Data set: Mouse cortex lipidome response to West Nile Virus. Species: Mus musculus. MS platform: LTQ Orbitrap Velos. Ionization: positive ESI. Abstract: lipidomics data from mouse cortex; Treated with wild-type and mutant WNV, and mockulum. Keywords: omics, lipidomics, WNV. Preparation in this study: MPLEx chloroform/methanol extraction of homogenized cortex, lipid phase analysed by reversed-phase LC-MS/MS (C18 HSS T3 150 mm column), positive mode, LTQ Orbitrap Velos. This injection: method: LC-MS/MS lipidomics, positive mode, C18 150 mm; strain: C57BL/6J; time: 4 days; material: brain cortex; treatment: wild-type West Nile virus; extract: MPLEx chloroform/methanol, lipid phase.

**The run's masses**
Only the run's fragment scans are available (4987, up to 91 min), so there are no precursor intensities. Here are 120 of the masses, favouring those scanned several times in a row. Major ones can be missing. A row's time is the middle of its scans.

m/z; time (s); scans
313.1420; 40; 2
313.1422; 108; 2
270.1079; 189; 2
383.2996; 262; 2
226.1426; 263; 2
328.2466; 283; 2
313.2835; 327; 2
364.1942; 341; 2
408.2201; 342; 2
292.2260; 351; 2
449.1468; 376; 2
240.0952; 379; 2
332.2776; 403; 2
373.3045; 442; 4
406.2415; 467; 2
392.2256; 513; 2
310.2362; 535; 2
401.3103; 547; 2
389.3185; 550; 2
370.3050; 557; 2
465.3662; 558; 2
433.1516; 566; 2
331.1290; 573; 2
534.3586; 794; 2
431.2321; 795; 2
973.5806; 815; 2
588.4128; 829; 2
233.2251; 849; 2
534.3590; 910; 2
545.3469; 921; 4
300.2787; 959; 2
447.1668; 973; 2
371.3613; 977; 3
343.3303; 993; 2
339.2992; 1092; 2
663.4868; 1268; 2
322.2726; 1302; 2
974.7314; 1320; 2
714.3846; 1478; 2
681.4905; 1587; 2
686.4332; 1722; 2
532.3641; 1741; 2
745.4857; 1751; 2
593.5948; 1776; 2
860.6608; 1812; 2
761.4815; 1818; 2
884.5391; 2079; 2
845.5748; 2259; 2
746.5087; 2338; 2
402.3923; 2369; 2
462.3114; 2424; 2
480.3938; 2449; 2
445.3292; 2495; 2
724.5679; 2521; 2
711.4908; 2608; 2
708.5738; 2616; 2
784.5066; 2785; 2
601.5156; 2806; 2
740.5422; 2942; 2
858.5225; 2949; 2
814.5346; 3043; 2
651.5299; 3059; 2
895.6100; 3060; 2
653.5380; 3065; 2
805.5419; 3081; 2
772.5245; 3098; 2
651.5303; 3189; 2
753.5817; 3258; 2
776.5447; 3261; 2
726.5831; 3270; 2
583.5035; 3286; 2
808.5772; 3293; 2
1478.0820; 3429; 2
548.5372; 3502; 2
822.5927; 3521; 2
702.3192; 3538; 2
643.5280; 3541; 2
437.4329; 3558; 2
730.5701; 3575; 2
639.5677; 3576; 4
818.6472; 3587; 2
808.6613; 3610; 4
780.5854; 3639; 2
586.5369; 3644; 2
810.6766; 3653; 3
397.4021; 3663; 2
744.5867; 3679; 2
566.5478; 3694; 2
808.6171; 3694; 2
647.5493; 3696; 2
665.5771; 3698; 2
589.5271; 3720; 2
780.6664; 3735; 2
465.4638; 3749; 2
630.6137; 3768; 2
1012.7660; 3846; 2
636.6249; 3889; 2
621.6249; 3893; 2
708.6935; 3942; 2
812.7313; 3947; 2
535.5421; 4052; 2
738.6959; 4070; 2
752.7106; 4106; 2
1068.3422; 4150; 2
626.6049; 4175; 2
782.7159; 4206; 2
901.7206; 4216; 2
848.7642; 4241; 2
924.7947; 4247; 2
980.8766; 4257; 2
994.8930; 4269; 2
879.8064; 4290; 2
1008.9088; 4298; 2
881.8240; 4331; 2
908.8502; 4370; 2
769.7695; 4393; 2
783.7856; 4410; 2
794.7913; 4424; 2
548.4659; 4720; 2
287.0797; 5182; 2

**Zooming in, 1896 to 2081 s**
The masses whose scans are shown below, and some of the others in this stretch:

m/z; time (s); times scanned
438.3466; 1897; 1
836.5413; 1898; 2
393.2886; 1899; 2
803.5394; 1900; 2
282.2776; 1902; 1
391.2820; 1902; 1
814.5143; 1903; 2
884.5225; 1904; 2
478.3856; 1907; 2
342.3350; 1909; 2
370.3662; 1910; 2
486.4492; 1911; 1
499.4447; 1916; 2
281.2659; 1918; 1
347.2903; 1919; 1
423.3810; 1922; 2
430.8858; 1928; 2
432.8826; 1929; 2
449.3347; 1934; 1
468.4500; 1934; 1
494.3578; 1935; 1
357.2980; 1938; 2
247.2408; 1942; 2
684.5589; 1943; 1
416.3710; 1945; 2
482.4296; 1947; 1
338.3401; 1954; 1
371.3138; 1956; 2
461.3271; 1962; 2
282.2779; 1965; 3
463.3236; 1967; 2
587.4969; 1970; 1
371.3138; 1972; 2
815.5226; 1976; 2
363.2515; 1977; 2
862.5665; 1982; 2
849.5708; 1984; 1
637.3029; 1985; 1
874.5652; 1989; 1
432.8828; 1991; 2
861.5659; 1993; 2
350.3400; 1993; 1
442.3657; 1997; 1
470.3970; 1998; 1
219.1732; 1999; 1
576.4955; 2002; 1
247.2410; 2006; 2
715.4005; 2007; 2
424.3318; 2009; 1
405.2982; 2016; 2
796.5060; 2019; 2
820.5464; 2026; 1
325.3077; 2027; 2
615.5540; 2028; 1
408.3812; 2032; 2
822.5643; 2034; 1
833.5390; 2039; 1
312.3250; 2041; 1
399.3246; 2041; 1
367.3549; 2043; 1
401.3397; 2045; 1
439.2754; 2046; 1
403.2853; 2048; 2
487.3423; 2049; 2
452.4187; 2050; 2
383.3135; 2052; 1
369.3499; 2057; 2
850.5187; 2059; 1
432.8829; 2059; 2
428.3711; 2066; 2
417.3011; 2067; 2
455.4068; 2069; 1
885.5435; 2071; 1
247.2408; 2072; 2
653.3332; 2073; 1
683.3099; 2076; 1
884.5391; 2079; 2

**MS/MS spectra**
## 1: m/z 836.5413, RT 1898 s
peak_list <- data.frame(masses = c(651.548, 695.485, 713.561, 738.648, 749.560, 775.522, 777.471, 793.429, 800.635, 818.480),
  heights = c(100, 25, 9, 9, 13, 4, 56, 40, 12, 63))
Likely the lipid PS 40:6 (C46H78NO10P, [M+H]+). A better scan would help confirm this.
Peaks:
- 777.471 C43H70O10P+ (C3H9N lost)

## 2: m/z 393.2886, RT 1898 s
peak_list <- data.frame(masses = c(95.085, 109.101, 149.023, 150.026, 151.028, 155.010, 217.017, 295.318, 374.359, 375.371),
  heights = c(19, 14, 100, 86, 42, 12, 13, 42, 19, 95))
Small ions: 109.101 C8H13+, 95.085 C7H11+.

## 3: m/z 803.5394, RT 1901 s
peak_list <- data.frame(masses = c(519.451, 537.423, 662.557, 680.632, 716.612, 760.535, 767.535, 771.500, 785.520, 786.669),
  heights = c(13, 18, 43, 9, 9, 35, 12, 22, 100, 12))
Best ion formula, uncertain: C48H76NaO8+. A better scan would help confirm this.

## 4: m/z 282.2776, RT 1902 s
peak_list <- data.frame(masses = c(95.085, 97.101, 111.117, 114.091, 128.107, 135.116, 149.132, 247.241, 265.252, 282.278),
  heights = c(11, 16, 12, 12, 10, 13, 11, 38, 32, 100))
A weak lead: FA 18:1 amide, C18H35NO, [M+H]+.
Peaks:
- 95.085 C7H11+
- 97.101 C7H13+
- 111.117 C8H15+
- 114.091 C6H12NO+
- 128.107 C7H14NO+
- 135.116 C10H15+
- 149.132 C11H17+
- 247.241 C18H31+ (H2O + NH3 lost)
- 265.252 C18H33O+ (NH3 lost)
- 282.278 C18H36NO+ precursor

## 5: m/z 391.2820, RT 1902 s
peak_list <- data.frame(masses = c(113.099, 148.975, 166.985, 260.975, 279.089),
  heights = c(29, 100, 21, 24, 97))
Best ion formula, uncertain: C24H39O4+. Much of the strong signal is not assigned to this ion.

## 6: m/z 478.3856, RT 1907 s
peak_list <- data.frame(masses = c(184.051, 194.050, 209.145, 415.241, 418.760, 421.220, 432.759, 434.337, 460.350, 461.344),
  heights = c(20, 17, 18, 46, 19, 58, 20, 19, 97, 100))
Best ion formula, uncertain: C29H52NO4+. A better scan would help confirm this.

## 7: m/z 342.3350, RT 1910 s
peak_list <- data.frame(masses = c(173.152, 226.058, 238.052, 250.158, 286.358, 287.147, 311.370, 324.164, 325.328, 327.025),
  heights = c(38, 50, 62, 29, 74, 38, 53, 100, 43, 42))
The ion is C21H44NO2+. A better scan would help confirm this.

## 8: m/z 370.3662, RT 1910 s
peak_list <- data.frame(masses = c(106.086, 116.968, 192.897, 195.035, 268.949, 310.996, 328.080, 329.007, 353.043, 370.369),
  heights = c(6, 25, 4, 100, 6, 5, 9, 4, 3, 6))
Best ion formula, uncertain: C23H48NO2+. A better scan would help confirm this. Much of the strong signal is not assigned to this ion.

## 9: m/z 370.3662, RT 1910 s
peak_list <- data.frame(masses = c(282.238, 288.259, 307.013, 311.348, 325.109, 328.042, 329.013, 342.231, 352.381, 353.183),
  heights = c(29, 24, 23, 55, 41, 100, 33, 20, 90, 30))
Best ion formula, uncertain: C23H48NO2+. Much of the strong signal is not assigned to this ion.

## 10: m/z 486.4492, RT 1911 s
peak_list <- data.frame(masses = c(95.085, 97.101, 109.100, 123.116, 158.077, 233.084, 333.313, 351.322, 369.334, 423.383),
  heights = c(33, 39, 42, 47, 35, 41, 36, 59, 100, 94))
Best ion formula, uncertain: C29H60NO4+.

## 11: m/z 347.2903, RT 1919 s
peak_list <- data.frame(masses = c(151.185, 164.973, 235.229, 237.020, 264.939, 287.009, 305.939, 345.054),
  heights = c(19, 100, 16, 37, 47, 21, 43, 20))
Best ion formula, uncertain: C21H40NaO2+. Another ion of the same compound would help confirm this.

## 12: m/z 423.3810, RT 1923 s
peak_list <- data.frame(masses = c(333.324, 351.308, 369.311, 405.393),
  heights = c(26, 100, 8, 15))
Best ion formula, uncertain: C27H51O3+. A better scan would help confirm this. Much of the strong signal is not assigned to this ion.

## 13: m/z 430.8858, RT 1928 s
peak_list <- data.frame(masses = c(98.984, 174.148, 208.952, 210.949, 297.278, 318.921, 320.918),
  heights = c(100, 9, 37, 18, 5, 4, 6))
Likely inorganic or metal-containing ion.

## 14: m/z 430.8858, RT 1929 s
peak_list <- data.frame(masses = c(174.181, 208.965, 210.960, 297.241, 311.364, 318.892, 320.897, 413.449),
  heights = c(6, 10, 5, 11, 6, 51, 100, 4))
Likely inorganic or metal-containing ion. A better scan would help confirm this.

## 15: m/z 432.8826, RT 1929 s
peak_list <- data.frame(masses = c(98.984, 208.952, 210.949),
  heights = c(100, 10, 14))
Likely inorganic or metal-containing ion.

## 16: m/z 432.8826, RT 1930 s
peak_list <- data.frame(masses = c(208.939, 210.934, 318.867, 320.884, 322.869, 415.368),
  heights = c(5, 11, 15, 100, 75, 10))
Likely inorganic or metal-containing ion. A better scan would help confirm this.

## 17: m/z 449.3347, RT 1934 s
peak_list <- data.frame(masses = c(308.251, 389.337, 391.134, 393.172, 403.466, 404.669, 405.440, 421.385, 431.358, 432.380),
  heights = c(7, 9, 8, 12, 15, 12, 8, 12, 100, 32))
Best ion formula, uncertain: C26H45N2O4+. A better scan would help confirm this. Much of the strong signal is not assigned to this ion.

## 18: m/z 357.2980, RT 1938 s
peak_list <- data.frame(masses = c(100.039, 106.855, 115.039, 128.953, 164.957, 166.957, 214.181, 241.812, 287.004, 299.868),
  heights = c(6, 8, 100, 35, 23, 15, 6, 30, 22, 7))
Likely formula C21H40O4 ([M+H]+, ion C21H41O4+).

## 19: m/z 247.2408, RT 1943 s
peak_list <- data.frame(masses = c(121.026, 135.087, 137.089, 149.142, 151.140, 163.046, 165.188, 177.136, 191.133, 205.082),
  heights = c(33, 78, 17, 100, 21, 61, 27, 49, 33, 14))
The ion is C18H31+. A better scan would help confirm this. Much of the strong signal is not assigned to this ion.

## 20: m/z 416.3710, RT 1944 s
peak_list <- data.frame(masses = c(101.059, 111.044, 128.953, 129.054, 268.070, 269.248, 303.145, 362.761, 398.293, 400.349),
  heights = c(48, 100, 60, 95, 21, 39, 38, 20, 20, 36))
Best ion formula, uncertain: C24H50NO4+. A better scan would help confirm this.

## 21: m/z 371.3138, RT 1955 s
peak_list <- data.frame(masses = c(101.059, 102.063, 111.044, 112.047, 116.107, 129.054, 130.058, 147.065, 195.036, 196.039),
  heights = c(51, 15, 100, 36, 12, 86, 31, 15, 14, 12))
[M+H]+ of C22H42O4; best candidate, uncertain: Di(2-ethylhexyl) adipate, CCCCC(CC)COC(=O)CCCCC(=O)OCC(CC)CCCC.
Peaks:
- 101.059 C5H9O2+
- 111.044 C6H7O2+
- 129.054 C6H9O3+
- 147.065 C6H11O4+
Structure candidates for C22H42O4 [M+H]+, most likely first:
- Di(2-ethylhexyl) adipate, CCCCC(CC)COC(=O)CCCCC(=O)OCC(CC)CCCC, p=0.70
- Dioctyl adipate, CCCCCCCCOC(=O)CCCCC(=O)OCCCCCCCC, p=0.08
- something else, p=0.22

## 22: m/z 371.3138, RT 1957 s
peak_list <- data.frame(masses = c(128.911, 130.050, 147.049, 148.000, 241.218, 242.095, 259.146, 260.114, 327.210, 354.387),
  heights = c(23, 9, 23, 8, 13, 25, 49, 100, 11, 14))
Best ion formula, uncertain: C22H43O4+. A better scan would help confirm this. Much of the strong signal is not assigned to this ion.

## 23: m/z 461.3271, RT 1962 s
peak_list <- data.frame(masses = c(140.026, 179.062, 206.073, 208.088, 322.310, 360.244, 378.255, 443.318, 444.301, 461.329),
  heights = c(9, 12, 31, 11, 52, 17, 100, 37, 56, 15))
Precursor loses NH3 to 444.301, H2O to 443.318. Candidate ion formulas, none certain: C28H46ClN2O+ 0.55. The first would be C28H45ClN2O as [M+H]+. If C28H46ClN2O+: assigned product ions: 444.301 C28H43ClNO+, 443.318 C28H44ClN2+, 378.255 C23H37ClNO+, 360.244 C23H35ClN+, 322.310 C21H40NO+, 208.088 C12H15ClN+, 206.073 C12H13ClN+, 179.062 C11H12Cl+, 140.026 C7H7ClN+.

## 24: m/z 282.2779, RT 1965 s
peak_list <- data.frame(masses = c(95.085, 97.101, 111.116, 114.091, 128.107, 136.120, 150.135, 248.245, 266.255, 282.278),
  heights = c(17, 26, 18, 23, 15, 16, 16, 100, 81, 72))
The ion is C18H36NO+. Much of the strong signal is not assigned to this ion.

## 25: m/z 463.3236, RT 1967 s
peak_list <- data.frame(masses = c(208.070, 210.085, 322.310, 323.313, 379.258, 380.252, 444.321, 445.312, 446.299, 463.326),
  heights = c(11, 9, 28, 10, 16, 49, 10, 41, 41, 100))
Precursor loses NH3 to 446.299. Candidate ion formulas, none certain: C23H44N4NaO4+ 0.42.

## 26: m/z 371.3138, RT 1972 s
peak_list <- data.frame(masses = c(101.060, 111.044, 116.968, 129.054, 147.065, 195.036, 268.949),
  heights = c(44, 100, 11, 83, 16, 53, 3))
[M+H]+ of C22H42O4; probably Di(2-ethylhexyl) adipate, CCCCC(CC)COC(=O)CCCCC(=O)OCC(CC)CCCC or a near isomer.
Peaks:
- 101.060 C5H9O2+
- 111.044 C6H7O2+
- 129.054 C6H9O3+
- 147.065 C6H11O4+
Structure candidates for C22H42O4 [M+H]+, most likely first:
- Di(2-ethylhexyl) adipate, CCCCC(CC)COC(=O)CCCCC(=O)OCC(CC)CCCC, p=0.39
- Dioctyl adipate, CCCCCCCCOC(=O)CCCCC(=O)OCCCCCCCC, p=0.05
- something else, p=0.56

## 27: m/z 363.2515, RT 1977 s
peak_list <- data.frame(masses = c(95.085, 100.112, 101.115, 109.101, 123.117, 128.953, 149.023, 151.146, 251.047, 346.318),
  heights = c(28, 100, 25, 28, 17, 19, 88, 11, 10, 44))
Small ions: 123.117 C9H15+, 109.101 C8H13+, 100.112 C6H14N+, 95.085 C7H11+.

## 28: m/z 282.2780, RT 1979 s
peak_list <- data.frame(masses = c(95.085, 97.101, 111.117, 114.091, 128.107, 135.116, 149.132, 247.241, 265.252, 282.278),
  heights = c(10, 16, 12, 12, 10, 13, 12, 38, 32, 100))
A weak lead: FA 18:1 amide, C18H35NO, [M+H]+.
Peaks:
- 95.085 C7H11+
- 97.101 C7H13+
- 111.117 C8H15+
- 114.091 C6H12NO+
- 128.107 C7H14NO+
- 135.116 C10H15+
- 149.132 C11H17+
- 247.241 C18H31+ (H2O + NH3 lost)
- 265.252 C18H33O+ (NH3 lost)
- 282.278 C18H36NO+ precursor

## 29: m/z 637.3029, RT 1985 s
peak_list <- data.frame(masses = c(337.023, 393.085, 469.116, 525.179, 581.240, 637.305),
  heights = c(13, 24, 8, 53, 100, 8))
Precursor loses C4H8 to 581.240. Candidate ion formulas, none certain: C27H50NaO15+ 0.24.

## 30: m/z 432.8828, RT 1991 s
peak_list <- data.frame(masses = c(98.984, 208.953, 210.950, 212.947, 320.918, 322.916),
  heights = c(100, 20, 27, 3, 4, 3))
Likely inorganic or metal-containing ion.

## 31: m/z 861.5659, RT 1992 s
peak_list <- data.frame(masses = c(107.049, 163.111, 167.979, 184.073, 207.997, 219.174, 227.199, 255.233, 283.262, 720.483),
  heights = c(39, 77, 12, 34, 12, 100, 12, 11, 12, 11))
Small ions: 163.111 C11H15O+, 107.049 C7H7O+.

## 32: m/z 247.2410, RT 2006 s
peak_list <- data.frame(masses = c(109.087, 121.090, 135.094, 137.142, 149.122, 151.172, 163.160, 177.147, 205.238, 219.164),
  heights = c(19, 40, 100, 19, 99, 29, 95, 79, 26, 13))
The ion is C18H31+. A better scan would help confirm this. Much of the strong signal is not assigned to this ion.

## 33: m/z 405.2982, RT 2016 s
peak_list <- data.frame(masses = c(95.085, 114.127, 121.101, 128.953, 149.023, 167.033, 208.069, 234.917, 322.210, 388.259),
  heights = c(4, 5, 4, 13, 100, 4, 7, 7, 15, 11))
Best ion formula, uncertain: C25H41O4+.
Peaks:
- 95.085 C7H11+
- 149.023 C8H5O3+

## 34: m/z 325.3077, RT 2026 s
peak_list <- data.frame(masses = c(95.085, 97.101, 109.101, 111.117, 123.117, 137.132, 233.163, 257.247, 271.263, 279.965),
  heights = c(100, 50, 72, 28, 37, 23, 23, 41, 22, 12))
Best ion formula, uncertain: C21H41O2+.
Peaks:
- 95.085 C7H11+
- 97.101 C7H13+
- 109.101 C8H13+
- 111.117 C8H15+
- 123.117 C9H15+
- 137.132 C10H17+
- 257.247 C16H33O2+ (C5H8 lost)
- 271.263 C17H35O2+ (C4H6 lost)

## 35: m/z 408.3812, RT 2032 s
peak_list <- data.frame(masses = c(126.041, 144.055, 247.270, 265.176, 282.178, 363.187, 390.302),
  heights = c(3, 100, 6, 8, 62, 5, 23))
The ion is C26H50NO2+. A better scan would help confirm this. Much of the strong signal is not assigned to this ion.

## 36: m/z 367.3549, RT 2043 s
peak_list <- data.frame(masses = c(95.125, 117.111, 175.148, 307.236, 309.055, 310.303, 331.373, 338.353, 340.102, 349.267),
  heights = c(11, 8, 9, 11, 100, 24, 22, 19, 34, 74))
Best ion formula, uncertain: C24H47O2+. Much of the strong signal is not assigned to this ion.

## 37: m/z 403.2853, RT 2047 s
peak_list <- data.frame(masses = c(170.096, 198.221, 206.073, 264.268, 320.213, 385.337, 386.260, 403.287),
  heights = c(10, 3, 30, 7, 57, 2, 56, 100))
Precursor loses NH3 to 386.260. Candidate ion formulas, none certain: C25H40ClN2+ 0.51. The first would be C25H39ClN2 as [M+H]+. If C25H40ClN2+: peaks explained: 386.260 C25H37ClN+, 320.213 C20H31ClN+, 264.268 C18H34N+, 206.073 C12H13ClN+, 198.221 C13H28N+, 170.096 C12H12N+.

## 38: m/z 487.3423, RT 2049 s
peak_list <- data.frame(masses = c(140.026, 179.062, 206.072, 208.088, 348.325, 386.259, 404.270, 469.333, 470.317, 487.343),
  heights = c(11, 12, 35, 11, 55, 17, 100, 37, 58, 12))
Precursor loses NH3 to 470.317, H2O to 469.333. Candidate ion formulas, none certain: C30H48ClN2O+ 0.49.

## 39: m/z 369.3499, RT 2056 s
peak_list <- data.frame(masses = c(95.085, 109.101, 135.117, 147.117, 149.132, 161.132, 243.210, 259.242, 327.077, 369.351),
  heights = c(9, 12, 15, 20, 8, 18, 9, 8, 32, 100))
The ion is C27H45+. Likely class: Steroids and steroid derivatives.
Peaks:
- 95.085 C7H11+
- 109.101 C8H13+
- 135.117 C10H15+
- 147.117 C11H15+
- 149.132 C11H17+
- 161.132 C12H17+
- 243.210 C18H27+
- 259.242 C19H31+
- 369.351 C27H45+ precursor

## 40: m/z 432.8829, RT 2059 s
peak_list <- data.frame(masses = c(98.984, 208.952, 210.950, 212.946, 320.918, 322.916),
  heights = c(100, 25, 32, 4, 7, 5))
Likely inorganic or metal-containing ion.

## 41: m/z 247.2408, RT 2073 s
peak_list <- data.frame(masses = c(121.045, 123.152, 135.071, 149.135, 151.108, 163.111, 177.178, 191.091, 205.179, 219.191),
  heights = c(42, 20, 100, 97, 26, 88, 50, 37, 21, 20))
The ion is C18H31+. A better scan would help confirm this. Much of the strong signal is not assigned to this ion.

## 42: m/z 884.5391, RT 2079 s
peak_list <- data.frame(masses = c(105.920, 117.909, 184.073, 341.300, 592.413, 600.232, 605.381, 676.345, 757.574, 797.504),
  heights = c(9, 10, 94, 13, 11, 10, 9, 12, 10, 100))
Best ion formula, uncertain: C50H79NO10P+.

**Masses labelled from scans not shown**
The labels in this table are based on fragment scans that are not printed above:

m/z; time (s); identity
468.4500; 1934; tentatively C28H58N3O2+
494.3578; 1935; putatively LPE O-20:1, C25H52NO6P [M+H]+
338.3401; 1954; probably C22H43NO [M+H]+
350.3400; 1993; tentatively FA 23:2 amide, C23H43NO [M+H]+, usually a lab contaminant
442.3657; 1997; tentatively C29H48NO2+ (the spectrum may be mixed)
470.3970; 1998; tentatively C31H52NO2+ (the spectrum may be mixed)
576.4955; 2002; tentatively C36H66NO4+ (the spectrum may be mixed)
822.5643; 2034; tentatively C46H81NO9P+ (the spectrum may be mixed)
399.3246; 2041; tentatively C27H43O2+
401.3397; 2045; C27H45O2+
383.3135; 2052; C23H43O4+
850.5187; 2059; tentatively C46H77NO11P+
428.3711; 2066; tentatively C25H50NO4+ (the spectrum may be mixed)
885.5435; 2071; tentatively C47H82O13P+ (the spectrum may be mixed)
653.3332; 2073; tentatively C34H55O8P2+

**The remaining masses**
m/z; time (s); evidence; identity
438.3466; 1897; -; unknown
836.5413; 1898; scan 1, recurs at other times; likely PS 40:6, C46H78NO10P [M+H]+ (perhaps background, or a peak's tail)
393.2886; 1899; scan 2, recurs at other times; unknown (perhaps background, or a peak's tail)
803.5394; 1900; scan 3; tentatively C48H76NaO8+
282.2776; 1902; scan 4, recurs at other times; tentatively FA 18:1 amide, C18H35NO [M+H]+, usually a lab contaminant (perhaps background, or a peak's tail)
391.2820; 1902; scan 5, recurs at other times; tentatively C24H39O4+ (the spectrum may be mixed) (perhaps background, or a peak's tail)
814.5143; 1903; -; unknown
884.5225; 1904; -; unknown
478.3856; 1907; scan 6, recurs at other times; tentatively C29H52NO4+ (perhaps background, or a peak's tail)
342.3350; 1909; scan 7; probably C21H44NO2+
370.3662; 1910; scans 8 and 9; tentatively C23H48NO2+ (the spectrum may be mixed)
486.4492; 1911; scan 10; tentatively C29H60NO4+
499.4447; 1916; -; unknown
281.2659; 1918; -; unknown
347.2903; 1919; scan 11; tentatively C21H40NaO2+
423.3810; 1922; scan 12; tentatively C27H51O3+ (the spectrum may be mixed)
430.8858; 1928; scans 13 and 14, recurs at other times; probably an inorganic or metal-containing ion (perhaps background, or a peak's tail)
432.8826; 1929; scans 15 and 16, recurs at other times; probably an inorganic or metal-containing ion (perhaps background, or a peak's tail)
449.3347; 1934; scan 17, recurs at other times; tentatively C26H45N2O4+ (the spectrum may be mixed) (perhaps background, or a peak's tail)
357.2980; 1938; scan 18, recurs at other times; probably C21H40O4 [M+H]+ (perhaps background, or a peak's tail)
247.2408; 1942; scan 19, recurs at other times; probably C18H31+ (the spectrum may be mixed) (perhaps background, or a peak's tail)
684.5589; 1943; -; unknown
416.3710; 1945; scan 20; tentatively C24H50NO4+
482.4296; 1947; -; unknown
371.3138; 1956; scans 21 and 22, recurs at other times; tentatively Di(2-ethylhexyl) adipate, C22H42O4 [M+H]+, usually a lab contaminant (perhaps background, or a peak's tail)
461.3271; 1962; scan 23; unknown
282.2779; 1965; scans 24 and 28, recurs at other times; tentatively FA 18:1 amide, C18H35NO [M+H]+, usually a lab contaminant (perhaps background, or a peak's tail)
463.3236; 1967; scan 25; unknown
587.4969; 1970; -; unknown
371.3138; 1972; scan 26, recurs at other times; likely Di(2-ethylhexyl) adipate or an isomer, C22H42O4 [M+H]+, usually a lab contaminant (perhaps background, or a peak's tail)
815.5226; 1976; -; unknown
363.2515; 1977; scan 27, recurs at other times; unknown (perhaps background, or a peak's tail)
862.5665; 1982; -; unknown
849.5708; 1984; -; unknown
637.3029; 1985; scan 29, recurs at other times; unknown (perhaps background, or a peak's tail)
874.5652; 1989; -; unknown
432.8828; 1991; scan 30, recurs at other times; probably an inorganic or metal-containing ion (perhaps background, or a peak's tail)
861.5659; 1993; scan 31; unknown
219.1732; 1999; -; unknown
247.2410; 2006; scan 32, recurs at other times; probably C18H31+ (the spectrum may be mixed) (perhaps background, or a peak's tail)
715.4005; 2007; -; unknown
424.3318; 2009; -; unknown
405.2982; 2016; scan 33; tentatively C25H41O4+
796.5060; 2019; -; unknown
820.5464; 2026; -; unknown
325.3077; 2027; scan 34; tentatively C21H41O2+
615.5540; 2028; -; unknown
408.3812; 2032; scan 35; probably C26H50NO2+ (the spectrum may be mixed)
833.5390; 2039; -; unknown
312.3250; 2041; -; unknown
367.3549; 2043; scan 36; tentatively C24H47O2+ (the spectrum may be mixed)
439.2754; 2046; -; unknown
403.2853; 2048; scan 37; unknown
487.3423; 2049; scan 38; unknown
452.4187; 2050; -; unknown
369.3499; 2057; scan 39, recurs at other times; C27H45+ (perhaps background, or a peak's tail)
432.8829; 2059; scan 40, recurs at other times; probably an inorganic or metal-containing ion (perhaps background, or a peak's tail)
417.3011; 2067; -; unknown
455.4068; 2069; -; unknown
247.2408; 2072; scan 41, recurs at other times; probably C18H31+ (the spectrum may be mixed) (perhaps background, or a peak's tail)
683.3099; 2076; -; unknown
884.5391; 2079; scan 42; tentatively C50H79NO10P+